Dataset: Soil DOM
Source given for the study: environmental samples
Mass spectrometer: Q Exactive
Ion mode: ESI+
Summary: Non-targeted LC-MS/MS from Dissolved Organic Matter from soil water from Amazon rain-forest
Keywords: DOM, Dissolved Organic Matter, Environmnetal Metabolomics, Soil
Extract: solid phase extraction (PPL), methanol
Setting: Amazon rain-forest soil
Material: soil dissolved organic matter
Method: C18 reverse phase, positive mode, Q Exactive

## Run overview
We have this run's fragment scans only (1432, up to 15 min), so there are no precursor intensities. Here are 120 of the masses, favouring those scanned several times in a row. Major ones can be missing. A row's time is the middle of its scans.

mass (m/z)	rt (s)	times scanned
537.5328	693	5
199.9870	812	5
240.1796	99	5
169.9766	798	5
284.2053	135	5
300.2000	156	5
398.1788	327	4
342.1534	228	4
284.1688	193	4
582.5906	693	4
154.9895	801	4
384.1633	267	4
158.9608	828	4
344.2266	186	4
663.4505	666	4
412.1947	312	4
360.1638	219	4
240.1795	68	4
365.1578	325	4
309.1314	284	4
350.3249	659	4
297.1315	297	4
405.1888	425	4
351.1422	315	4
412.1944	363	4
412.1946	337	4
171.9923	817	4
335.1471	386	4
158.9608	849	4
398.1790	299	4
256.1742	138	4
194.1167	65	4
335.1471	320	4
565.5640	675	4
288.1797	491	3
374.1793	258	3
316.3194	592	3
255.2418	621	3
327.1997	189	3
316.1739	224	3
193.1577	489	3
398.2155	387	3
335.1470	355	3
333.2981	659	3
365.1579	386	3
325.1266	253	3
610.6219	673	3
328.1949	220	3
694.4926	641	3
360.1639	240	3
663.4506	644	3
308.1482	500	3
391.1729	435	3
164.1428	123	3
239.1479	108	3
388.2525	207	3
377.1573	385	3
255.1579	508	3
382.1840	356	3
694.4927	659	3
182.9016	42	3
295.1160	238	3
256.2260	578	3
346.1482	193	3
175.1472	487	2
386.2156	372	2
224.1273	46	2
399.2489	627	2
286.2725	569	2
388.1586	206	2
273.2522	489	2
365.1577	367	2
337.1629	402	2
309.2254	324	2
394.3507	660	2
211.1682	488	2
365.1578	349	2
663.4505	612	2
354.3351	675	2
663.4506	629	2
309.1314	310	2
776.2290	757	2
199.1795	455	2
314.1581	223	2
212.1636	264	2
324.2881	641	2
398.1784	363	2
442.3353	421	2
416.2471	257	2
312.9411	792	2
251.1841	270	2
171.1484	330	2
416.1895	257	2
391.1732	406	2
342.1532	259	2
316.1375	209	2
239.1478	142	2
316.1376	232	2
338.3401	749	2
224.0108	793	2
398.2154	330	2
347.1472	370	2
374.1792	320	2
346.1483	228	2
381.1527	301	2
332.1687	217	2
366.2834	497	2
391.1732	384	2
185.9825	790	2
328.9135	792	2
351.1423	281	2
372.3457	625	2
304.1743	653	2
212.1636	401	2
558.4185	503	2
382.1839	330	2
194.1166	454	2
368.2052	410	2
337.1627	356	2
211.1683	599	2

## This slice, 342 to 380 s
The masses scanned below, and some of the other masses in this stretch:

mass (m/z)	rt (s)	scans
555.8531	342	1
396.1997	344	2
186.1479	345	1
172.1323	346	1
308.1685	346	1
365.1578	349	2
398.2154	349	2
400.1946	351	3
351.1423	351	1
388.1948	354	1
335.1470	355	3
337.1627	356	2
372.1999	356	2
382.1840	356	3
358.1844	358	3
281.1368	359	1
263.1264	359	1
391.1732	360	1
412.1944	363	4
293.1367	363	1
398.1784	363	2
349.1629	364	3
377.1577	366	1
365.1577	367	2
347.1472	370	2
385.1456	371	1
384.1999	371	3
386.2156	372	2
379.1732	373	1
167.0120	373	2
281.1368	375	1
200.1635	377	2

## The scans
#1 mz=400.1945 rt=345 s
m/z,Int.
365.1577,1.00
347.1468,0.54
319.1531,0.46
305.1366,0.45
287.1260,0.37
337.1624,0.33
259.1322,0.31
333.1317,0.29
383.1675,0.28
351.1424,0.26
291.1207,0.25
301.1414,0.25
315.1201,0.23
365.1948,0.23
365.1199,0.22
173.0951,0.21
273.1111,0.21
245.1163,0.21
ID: Ion C19H30NO8+, likely [M+NH4]+ of C19H26O8; structure open.
Peaks: 383.1675: C19H27O8+ (loss of NH3); 365.1577: C19H25O7+ (loss of H2O + NH3); 351.1424: C18H23O7+; 347.1468: C19H23O6+ (loss of 2 H2O + NH3); 337.1624: C18H25O6+ (loss of CH5NO2); 333.1317: C18H21O6+; 319.1531: C18H23O5+; 305.1366: C17H21O5+; 301.1414: C18H21O4+; 291.1207: C16H19O5+; 287.1260: C17H19O4+; 273.1111: C16H17O4+; 259.1322: C16H19O3+; 173.0951: C12H13O+

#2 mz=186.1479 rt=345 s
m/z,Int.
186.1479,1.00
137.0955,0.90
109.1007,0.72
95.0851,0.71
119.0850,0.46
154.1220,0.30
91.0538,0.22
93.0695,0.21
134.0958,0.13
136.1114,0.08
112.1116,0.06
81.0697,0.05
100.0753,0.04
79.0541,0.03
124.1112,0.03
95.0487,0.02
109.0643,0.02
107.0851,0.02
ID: Ion formula C10H20NO2+; adduct and structure open.
Peaks: 186.1479: C10H20NO2+ precursor; 154.1220: C9H16NO+ (loss of CH4O); 137.0955: C9H13O+; 136.1114: C9H14N+; 134.0958: C9H12N+; 119.0850: C9H11+; 112.1116: C7H14N+ (loss of C3H6O2); 109.1007: C8H13+ (loss of C2H7NO2); 100.0753: C5H10NO+ (loss of C5H10O); 95.0851: C7H11+ (loss of C3H9NO2); 93.0695: C7H9+; 91.0538: C7H7+; 81.0697: C6H9+

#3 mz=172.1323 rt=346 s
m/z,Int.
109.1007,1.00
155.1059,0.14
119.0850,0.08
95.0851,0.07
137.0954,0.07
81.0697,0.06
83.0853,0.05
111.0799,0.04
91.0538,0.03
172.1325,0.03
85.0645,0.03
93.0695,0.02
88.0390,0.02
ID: Ion C9H18NO2+, likely [M+NH4]+ of C9H14O2; structure open.
Peaks: 172.1325: C9H18NO2+ precursor; 155.1059: C9H15O2+ (loss of NH3); 137.0954: C9H13O+ (loss of H2O + NH3); 119.0850: C9H11+ (loss of 2 H2O + NH3); 109.1007: C8H13+ (loss of CH5NO2); 95.0851: C7H11+ (loss of C2H7NO2); 83.0853: C6H11+ (loss of C3H7NO2); 81.0697: C6H9+ (loss of C3H9NO2)

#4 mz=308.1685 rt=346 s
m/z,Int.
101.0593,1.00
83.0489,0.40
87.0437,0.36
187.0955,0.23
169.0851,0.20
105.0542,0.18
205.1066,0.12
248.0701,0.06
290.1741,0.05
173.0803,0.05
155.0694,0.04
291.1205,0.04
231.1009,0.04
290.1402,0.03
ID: Ion C13H26NO7+, likely [M+NH4]+ of C13H22O7; structure open.
Peaks: 205.1066: C9H17O5+; 187.0955: C9H15O4+; 173.0803: C8H13O4+; 169.0851: C9H13O3+; 155.0694: C8H11O3+; 105.0542: C4H9O3+; 101.0593: C5H9O2+; 87.0437: C4H7O2+; 83.0489: C5H7O+
Possible structures for C13H22O7 [M+NH4]+ (probability): COC(=O)CC(C)OC(=O)CC(C)OC(=O)CC(C)O, p=13%; 3-[3-(4-hydroxybutanoyloxy)pentanoyloxy]butanoic acid, CCC(CC(=O)OC(C)CC(=O)O)OC(=O)CCCO, p=4%; none of these, p=83%

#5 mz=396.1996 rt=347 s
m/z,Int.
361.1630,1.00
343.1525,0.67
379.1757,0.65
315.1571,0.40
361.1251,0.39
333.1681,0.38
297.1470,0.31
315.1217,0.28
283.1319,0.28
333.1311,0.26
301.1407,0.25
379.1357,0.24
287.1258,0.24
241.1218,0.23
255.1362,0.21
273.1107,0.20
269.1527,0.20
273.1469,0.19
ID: Ion C20H30NO7+, likely [M+NH4]+ of C20H26O7; structure open.
Peaks: 361.1630: C20H25O6+ (loss of H2O + NH3); 343.1525: C20H23O5+ (loss of 2 H2O + NH3); 333.1681: C19H25O5+ (loss of CH5NO2); 333.1311: C18H21O6+; 315.1571: C19H23O4+; 315.1217: C18H19O5+; 297.1470: C19H21O3+; 287.1258: C17H19O4+; 283.1319: C18H19O3+; 273.1469: C17H21O3+; 269.1527: C18H21O2+; 255.1362: C17H19O2+

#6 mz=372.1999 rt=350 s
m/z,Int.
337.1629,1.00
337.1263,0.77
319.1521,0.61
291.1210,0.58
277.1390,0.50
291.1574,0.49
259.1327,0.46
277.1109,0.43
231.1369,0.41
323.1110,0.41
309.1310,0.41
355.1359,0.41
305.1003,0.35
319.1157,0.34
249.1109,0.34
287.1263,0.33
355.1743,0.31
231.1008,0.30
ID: Ion C18H30NO7+, likely [M+NH4]+ of C18H26O7; structure open.
Peaks: 355.1743: C18H27O7+ (loss of NH3); 337.1629: C18H25O6+ (loss of H2O + NH3); 319.1521: C18H23O5+ (loss of 2 H2O + NH3); 309.1310: C16H21O6+; 291.1574: C17H23O4+; 291.1210: C16H19O5+; 287.1263: C17H19O4+; 259.1327: C16H19O3+; 231.1369: C15H19O2+

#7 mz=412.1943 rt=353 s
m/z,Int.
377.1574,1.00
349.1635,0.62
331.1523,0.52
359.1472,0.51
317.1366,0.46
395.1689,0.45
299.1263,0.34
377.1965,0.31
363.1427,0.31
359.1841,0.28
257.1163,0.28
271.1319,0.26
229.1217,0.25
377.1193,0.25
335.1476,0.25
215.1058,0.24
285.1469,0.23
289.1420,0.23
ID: Ion C20H30NO8+, likely [M+NH4]+ of C20H26O8; structure open.
Peaks: 395.1689: C20H27O8+ (loss of NH3); 377.1574: C20H25O7+ (loss of H2O + NH3); 363.1427: C19H23O7+; 359.1472: C20H23O6+ (loss of 2 H2O + NH3); 349.1635: C19H25O6+ (loss of CH5NO2); 335.1476: C18H23O6+ (loss of C2H7NO2); 331.1523: C19H23O5+; 317.1366: C18H21O5+; 299.1263: C18H19O4+; 289.1420: C17H21O4+; 285.1469: C18H21O3+; 271.1319: C17H19O3+; 229.1217: C15H17O2+; 215.1058: C14H15O2+

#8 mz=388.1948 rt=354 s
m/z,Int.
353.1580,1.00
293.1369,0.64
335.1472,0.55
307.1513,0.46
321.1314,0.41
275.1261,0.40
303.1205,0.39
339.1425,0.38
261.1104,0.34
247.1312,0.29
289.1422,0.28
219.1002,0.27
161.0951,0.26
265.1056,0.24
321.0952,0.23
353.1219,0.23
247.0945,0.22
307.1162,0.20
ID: Ion C18H30NO8+, likely [M+NH4]+ of C18H26O8; structure open.
Peaks: 353.1580: C18H25O7+ (loss of H2O + NH3); 339.1425: C17H23O7+; 335.1472: C18H23O6+ (loss of 2 H2O + NH3); 321.1314: C17H21O6+; 307.1162: C16H19O6+; 303.1205: C17H19O5+; 293.1369: C16H21O5+; 289.1422: C17H21O4+; 275.1261: C16H19O4+; 261.1104: C15H17O4+; 247.1312: C15H19O3+; 161.0951: C11H13O+

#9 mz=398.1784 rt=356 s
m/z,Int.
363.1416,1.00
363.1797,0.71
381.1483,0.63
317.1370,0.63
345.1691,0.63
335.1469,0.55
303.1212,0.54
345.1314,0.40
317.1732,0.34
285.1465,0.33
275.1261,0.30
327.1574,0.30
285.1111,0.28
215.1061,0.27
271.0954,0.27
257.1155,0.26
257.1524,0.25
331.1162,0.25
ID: Ion C19H28NO8+, likely [M+NH4]+ of C19H24O8; structure open.
Peaks: 363.1416: C19H23O7+ (loss of H2O + NH3); 345.1314: C19H21O6+ (loss of 2 H2O + NH3); 335.1469: C18H23O6+ (loss of CH5NO2); 331.1162: C18H19O6+; 317.1370: C18H21O5+; 303.1212: C17H19O5+; 285.1465: C18H21O3+; 285.1111: C17H17O4+; 275.1261: C16H19O4+; 271.0954: C16H15O4+; 257.1524: C17H21O2+; 257.1155: C16H17O3+; 215.1061: C14H15O2+

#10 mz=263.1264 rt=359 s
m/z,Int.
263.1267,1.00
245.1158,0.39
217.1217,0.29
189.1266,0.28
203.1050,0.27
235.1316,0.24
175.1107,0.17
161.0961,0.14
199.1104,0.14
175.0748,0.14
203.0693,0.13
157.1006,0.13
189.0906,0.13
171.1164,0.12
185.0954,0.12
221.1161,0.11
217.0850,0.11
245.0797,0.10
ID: Ion formula C15H19O4+; adduct and structure open.
Peaks: 263.1267: C15H19O4+ precursor; 245.1158: C15H17O3+ (loss of H2O); 235.1316: C14H19O3+ (loss of CO); 221.1161: C13H17O3+ (loss of C2H2O); 217.1217: C14H17O2+ (loss of CH2O2); 217.0850: C13H13O3+ (loss of C2H6O); 203.1050: C13H15O2+ (loss of C2H4O2); 203.0693: C12H11O3+ (loss of C3H8O); 199.1104: C14H15O+ (loss of CH2O2 + H2O); 189.1266: C13H17O+ (loss of C2H2O3); 189.0906: C12H13O2+ (loss of C3H6O2); 185.0954: C13H13O+ (loss of C2H6O3); 175.1107: C12H15O+ (loss of C3H4O3); 175.0748: C11H11O2+ (loss of C4H8O2); 171.1164: C13H15+ (loss of C2H4O4); 161.0961: C11H13O+; 157.1006: C12H13+

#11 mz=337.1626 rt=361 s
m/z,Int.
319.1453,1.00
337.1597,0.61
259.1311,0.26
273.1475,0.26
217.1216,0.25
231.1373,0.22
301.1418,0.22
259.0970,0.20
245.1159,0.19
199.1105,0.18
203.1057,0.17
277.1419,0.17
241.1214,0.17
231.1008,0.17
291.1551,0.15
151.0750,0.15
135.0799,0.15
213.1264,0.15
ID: Precursor loses 2 H2O to 301.1418, C2H4O2 to 277.1419, CH2O2 + H2O to 273.1475. Fragments with one fitting formula: 151.0750 C9H11O2+, 135.0799 C9H11O+.

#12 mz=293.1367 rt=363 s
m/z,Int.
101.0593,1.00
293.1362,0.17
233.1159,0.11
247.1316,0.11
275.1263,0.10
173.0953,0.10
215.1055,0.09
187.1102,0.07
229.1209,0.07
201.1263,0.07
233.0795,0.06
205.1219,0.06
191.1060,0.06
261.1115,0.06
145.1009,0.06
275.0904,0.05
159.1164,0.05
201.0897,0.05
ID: Ion formula C16H21O5+; adduct and structure open.
Peaks: 293.1362: C16H21O5+ precursor; 275.1263: C16H19O4+ (loss of H2O); 261.1115: C15H17O4+ (loss of CH4O); 247.1316: C15H19O3+ (loss of CH2O2); 233.1159: C14H17O3+ (loss of C2H4O2); 233.0795: C13H13O4+ (loss of C3H8O); 229.1209: C15H17O2+ (loss of CH2O2 + H2O); 215.1055: C14H15O2+ (loss of C2H6O3); 205.1219: C13H17O2+ (loss of C3H4O3); 201.1263: C14H17O+ (loss of C2H4O4); 201.0897: C13H13O2+ (loss of C3H8O3); 191.1060: C12H15O2+; 187.1102: C13H15O+; 173.0953: C12H13O+; 159.1164: C12H15+; 145.1009: C11H13+; 101.0593: C5H9O2+

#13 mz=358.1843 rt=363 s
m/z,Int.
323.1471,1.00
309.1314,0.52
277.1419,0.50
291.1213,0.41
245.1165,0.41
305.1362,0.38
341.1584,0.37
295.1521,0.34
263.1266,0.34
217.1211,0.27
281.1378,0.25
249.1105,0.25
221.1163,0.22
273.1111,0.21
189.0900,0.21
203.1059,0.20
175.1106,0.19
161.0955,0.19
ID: Ion C17H28NO7+, likely [M+NH4]+ of C17H24O7; structure open. Class: Prenol lipids.
Peaks: 341.1584: C17H25O7+ (loss of NH3); 323.1471: C17H23O6+ (loss of H2O + NH3); 309.1314: C16H21O6+; 305.1362: C17H21O5+ (loss of 2 H2O + NH3); 295.1521: C16H23O5+ (loss of CH5NO2); 291.1213: C16H19O5+; 281.1378: C15H21O5+ (loss of C2H7NO2); 277.1419: C16H21O4+; 273.1111: C16H17O4+; 263.1266: C15H19O4+; 249.1105: C14H17O4+; 245.1165: C15H17O3+; 221.1163: C13H17O3+; 217.1211: C14H17O2+; 189.0900: C12H13O2+; 175.1106: C12H15O+; 161.0955: C11H13O+

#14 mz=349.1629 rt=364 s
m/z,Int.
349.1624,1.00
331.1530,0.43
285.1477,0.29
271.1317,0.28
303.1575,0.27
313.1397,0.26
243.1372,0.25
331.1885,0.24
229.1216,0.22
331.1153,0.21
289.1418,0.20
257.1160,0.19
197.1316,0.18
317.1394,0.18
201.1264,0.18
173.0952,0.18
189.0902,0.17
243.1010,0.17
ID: Ion formula C19H25O6+; adduct and structure open.
Peaks: 349.1624: C19H25O6+ precursor; 331.1530: C19H23O5+ (loss of H2O); 303.1575: C18H23O4+ (loss of CH2O2); 289.1418: C17H21O4+ (loss of C2H4O2); 285.1477: C18H21O3+ (loss of CH2O2 + H2O); 271.1317: C17H19O3+ (loss of C2H6O3); 257.1160: C16H17O3+ (loss of C3H8O3); 243.1372: C16H19O2+; 243.1010: C15H15O3+; 229.1216: C15H17O2+; 201.1264: C14H17O+; 197.1316: C15H17+; 189.0902: C12H13O2+; 173.0952: C12H13O+

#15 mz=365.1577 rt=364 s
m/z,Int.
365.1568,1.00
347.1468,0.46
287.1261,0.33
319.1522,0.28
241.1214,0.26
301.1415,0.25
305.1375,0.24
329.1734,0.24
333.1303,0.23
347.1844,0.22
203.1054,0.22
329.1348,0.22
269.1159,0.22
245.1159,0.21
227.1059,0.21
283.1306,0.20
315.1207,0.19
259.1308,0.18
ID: Ion formula C19H25O7+; adduct and structure open.
Peaks: 365.1568: C19H25O7+ precursor; 347.1468: C19H23O6+ (loss of H2O); 319.1522: C18H23O5+ (loss of CH2O2); 315.1207: C18H19O5+; 305.1375: C17H21O5+ (loss of C2H4O2); 301.1415: C18H21O4+ (loss of CH2O2 + H2O); 287.1261: C17H19O4+ (loss of C2H6O3); 283.1306: C18H19O3+; 269.1159: C17H17O3+; 245.1159: C15H17O3+; 241.1214: C16H17O2+; 227.1059: C15H15O2+; 203.1054: C13H15O2+

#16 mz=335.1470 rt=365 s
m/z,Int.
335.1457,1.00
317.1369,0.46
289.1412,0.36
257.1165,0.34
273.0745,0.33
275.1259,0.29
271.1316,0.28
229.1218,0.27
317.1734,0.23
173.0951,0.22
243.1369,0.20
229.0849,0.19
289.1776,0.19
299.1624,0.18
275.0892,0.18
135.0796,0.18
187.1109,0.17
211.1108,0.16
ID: Ion formula C18H23O6+; adduct and structure open.
Peaks: 335.1457: C18H23O6+ precursor; 317.1369: C18H21O5+ (loss of H2O); 289.1412: C17H21O4+ (loss of CH2O2); 275.1259: C16H19O4+ (loss of C2H4O2); 273.0745: C15H13O5+; 271.1316: C17H19O3+ (loss of CH2O2 + H2O); 257.1165: C16H17O3+ (loss of C2H6O3); 243.1369: C16H19O2+ (loss of C2H4O4); 229.1218: C15H17O2+; 229.0849: C14H13O3+; 211.1108: C15H15O+; 187.1109: C13H15O+; 173.0951: C12H13O+; 135.0796: C9H11O+

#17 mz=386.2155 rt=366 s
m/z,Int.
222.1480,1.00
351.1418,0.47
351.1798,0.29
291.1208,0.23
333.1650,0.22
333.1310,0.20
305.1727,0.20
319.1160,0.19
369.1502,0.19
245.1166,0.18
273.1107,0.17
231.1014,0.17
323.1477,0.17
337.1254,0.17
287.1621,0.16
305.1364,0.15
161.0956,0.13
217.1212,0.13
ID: Ion formula C19H32NO7+; adduct and structure open.
Peaks: 351.1798: C19H27O6+ (loss of H2O + NH3); 323.1477: C17H23O6+; 305.1727: C18H25O4+; 305.1364: C17H21O5+; 291.1208: C16H19O5+; 287.1621: C18H23O3+; 273.1107: C16H17O4+; 222.1480: C13H20NO2+; 161.0956: C11H13O+

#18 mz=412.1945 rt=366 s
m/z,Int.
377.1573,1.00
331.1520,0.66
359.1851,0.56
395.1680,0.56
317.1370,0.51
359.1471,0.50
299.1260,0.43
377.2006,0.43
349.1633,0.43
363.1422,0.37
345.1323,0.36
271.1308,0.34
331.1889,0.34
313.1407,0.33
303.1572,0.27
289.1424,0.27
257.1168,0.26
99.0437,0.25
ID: Ion C20H30NO8+, likely [M+NH4]+ of C20H26O8; structure open. A better scan would help confirm this.
Peaks: 395.1680: C20H27O8+ (loss of NH3); 377.1573: C20H25O7+ (loss of H2O + NH3); 363.1422: C19H23O7+; 359.1471: C20H23O6+ (loss of 2 H2O + NH3); 349.1633: C19H25O6+ (loss of CH5NO2); 345.1323: C19H21O6+; 331.1520: C19H23O5+; 317.1370: C18H21O5+; 303.1572: C18H23O4+; 299.1260: C18H19O4+; 289.1424: C17H21O4+; 271.1308: C17H19O3+; 99.0437: C5H7O2+

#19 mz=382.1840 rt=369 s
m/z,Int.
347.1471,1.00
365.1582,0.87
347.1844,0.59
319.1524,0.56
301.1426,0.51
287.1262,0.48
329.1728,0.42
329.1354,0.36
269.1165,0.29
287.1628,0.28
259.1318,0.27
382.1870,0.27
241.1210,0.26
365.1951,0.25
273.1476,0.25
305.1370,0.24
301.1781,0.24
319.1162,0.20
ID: Ion C19H28NO7+, likely [M+NH4]+ of C19H24O7; structure open.
Peaks: 382.1870: C19H28NO7+ precursor; 365.1582: C19H25O7+ (loss of NH3); 347.1471: C19H23O6+ (loss of H2O + NH3); 319.1524: C18H23O5+ (loss of CH5NO2); 319.1162: C17H19O6+; 305.1370: C17H21O5+ (loss of C2H7NO2); 301.1426: C18H21O4+; 287.1628: C18H23O3+ (loss of CH5NO4); 287.1262: C17H19O4+; 273.1476: C17H21O3+; 269.1165: C17H17O3+; 259.1318: C16H19O3+; 241.1210: C16H17O2+

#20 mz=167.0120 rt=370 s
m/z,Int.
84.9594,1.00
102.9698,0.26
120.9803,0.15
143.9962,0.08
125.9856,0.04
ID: Reads as inorganic or metal-containing ion.

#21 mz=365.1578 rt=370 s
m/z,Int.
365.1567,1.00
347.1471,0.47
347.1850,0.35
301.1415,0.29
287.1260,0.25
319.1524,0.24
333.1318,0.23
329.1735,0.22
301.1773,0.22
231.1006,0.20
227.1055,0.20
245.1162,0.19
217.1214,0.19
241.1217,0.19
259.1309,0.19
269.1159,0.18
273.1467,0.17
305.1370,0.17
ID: Ion C19H25O7+, likely [M+H]+ of C19H24O7; structure open.
Peaks: 365.1567: C19H25O7+ precursor; 347.1471: C19H23O6+ (loss of H2O); 333.1318: C18H21O6+ (loss of CH4O); 319.1524: C18H23O5+ (loss of CH2O2); 305.1370: C17H21O5+ (loss of C2H4O2); 301.1415: C18H21O4+ (loss of CH2O2 + H2O); 287.1260: C17H19O4+ (loss of C2H6O3); 273.1467: C17H21O3+ (loss of C2H4O4); 269.1159: C17H17O3+; 259.1309: C16H19O3+; 245.1162: C15H17O3+; 241.1217: C16H17O2+; 231.1006: C14H15O3+; 227.1055: C15H15O2+; 217.1214: C14H17O2+

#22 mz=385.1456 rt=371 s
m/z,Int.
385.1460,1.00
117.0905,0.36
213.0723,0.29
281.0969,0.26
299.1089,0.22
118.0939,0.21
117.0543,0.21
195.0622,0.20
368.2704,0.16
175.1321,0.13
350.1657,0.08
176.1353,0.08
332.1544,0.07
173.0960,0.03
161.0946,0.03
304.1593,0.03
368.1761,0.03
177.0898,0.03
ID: Ion C16H26NaO9+, likely [M+Na]+ of C16H26O9; structure open.
Peaks: 385.1460: C16H26NaO9+ precursor; 299.1089: C12H20NaO7+ (loss of C4H6O2); 213.0723: C8H14NaO5+; 195.0622: C8H12NaO4+; 177.0898: C11H13O2+; 175.1321: C9H19O3+; 173.0960: C12H13O+; 161.0946: C11H13O+; 117.0905: C6H13O2+; 117.0543: C5H9O3+
Possible structures for C16H26O9 [M+Na]+ (probability): CC(O)CC(=O)OC(C)CC(=O)OC(C)CC(=O)OC(C)CC(=O)O, p=46%; CCC(O)C(=O)OC(CC)C(=O)OC(CC)C(=O)OC(CC)C(=O)O, p=4%; none of these, p=50%

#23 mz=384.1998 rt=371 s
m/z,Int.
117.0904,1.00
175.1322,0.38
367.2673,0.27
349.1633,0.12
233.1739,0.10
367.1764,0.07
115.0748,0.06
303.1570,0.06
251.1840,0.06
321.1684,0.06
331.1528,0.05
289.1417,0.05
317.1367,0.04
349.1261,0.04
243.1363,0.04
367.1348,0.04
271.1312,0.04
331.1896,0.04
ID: Ion C19H30NO7+, likely [M+NH4]+ of C19H26O7; structure open.
Peaks: 349.1633: C19H25O6+ (loss of H2O + NH3); 331.1528: C19H23O5+ (loss of 2 H2O + NH3); 321.1684: C18H25O5+ (loss of CH5NO2); 317.1367: C18H21O5+; 303.1570: C18H23O4+; 289.1417: C17H21O4+; 233.1739: C12H25O4+; 175.1322: C9H19O3+; 117.0904: C6H13O2+; 115.0748: C6H11O2+

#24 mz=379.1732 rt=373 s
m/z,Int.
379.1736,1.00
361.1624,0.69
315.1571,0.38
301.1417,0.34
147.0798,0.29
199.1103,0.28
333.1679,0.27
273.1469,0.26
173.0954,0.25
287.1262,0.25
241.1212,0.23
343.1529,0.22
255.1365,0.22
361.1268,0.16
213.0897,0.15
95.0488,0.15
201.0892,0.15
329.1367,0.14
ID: Ion formula C20H27O7+; adduct and structure open.
Peaks: 379.1736: C20H27O7+ precursor; 361.1624: C20H25O6+ (loss of H2O); 343.1529: C20H23O5+ (loss of 2 H2O); 333.1679: C19H25O5+ (loss of CH2O2); 329.1367: C19H21O5+; 315.1571: C19H23O4+ (loss of CH2O2 + H2O); 301.1417: C18H21O4+ (loss of C2H6O3); 287.1262: C17H19O4+ (loss of C3H8O3); 273.1469: C17H21O3+; 255.1365: C17H19O2+; 241.1212: C16H17O2+; 213.0897: C14H13O2+; 201.0892: C13H13O2+; 199.1103: C14H15O+; 173.0954: C12H13O+; 147.0798: C10H11O+; 95.0488: C6H7O+

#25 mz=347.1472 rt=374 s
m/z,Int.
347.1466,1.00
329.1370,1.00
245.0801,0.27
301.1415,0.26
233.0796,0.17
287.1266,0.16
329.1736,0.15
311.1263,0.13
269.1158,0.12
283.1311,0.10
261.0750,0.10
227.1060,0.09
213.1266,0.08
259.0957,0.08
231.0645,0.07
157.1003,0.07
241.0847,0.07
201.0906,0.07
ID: Appears at about the same time as scan 21, and the two masses fit one molecule, C19H24O7, as [M+H]+ there and [M+H-H2O]+ here. So this ion is probably C19H23O6+.
Peaks: 347.1466: C19H23O6+ precursor; 329.1370: C19H21O5+ (loss of H2O); 311.1263: C19H19O4+ (loss of 2 H2O); 301.1415: C18H21O4+ (loss of CH2O2); 287.1266: C17H19O4+ (loss of C2H4O2); 283.1311: C18H19O3+ (loss of CH2O2 + H2O); 269.1158: C17H17O3+ (loss of C2H6O3); 261.0750: C14H13O5+ (loss of C5H10O); 259.0957: C15H15O4+ (loss of C4H8O2); 245.0801: C14H13O4+; 241.0847: C15H13O3+; 233.0796: C13H13O4+; 231.0645: C13H11O4+; 227.1060: C15H15O2+; 213.1266: C15H17O+; 201.0906: C13H13O2+; 157.1003: C12H13+

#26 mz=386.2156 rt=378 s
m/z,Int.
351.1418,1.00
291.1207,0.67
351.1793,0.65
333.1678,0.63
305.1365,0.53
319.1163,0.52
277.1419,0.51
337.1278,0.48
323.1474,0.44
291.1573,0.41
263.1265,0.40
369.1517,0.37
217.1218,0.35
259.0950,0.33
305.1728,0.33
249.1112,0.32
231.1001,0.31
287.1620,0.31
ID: Ion C19H32NO7+, likely [M+NH4]+ of C19H28O7; structure open.
Peaks: 351.1793: C19H27O6+ (loss of H2O + NH3); 333.1678: C19H25O5+ (loss of 2 H2O + NH3); 323.1474: C17H23O6+; 305.1728: C18H25O4+; 305.1365: C17H21O5+; 291.1573: C17H23O4+; 291.1207: C16H19O5+; 287.1620: C18H23O3+; 277.1419: C16H21O4+

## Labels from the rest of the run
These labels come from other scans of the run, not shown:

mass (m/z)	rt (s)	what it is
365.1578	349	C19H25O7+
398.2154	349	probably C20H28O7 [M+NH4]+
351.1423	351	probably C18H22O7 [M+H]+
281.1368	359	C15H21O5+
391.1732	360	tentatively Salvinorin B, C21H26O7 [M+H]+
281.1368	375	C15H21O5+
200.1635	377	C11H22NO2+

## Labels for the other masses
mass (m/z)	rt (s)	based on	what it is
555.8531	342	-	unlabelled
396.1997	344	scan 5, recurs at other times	probably C20H26O7 [M+NH4]+ (perhaps background, or a peak's tail)
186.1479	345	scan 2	C10H20NO2+
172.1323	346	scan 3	probably C9H14O2 [M+NH4]+
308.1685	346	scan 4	probably C13H22O7 [M+NH4]+
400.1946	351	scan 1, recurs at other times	probably C19H26O8 [M+NH4]+ (perhaps background, or a peak's tail)
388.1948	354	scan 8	probably C18H26O8 [M+NH4]+
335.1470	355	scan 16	C18H23O6+
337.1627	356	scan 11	unlabelled
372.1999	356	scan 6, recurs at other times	probably C18H26O7 [M+NH4]+ (perhaps background, or a peak's tail)
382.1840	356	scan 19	probably C19H24O7 [M+NH4]+
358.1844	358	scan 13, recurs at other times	probably C17H24O7 [M+NH4]+ (perhaps background, or a peak's tail)
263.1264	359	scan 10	C15H19O4+
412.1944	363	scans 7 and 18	probably C20H26O8 [M+NH4]+
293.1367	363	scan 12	C16H21O5+
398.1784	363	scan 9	probably C19H24O8 [M+NH4]+
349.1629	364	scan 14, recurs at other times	C19H25O6+ (perhaps background, or a peak's tail)
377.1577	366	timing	probably [M+H-H2O]+ of the molecule that gives 412.1944 (C20H26O8)
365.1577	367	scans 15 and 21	probably C19H24O7 [M+H]+
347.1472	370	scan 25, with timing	probably [M+H-H2O]+ of the molecule that gives 365.1577 (C19H24O7)
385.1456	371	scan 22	probably C16H26O9 [M+Na]+
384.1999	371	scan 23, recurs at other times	probably C19H26O7 [M+NH4]+ (perhaps background, or a peak's tail)
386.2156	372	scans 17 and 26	probably C19H28O7 [M+NH4]+
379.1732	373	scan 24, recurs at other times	C20H27O7+ (perhaps background, or a peak's tail)
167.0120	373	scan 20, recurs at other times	probably an inorganic or metal-containing ion (perhaps background, or a peak's tail)

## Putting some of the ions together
- At 363 s, 2 masses probably come from one molecule, C20H26O8: 412.1944 [M+NH4]+ and 377.1577 [M+H-H2O]+.
- At 367 s, 2 masses probably come from one molecule, C19H24O7: 365.1577 [M+H]+ and 347.1472 [M+H-H2O]+.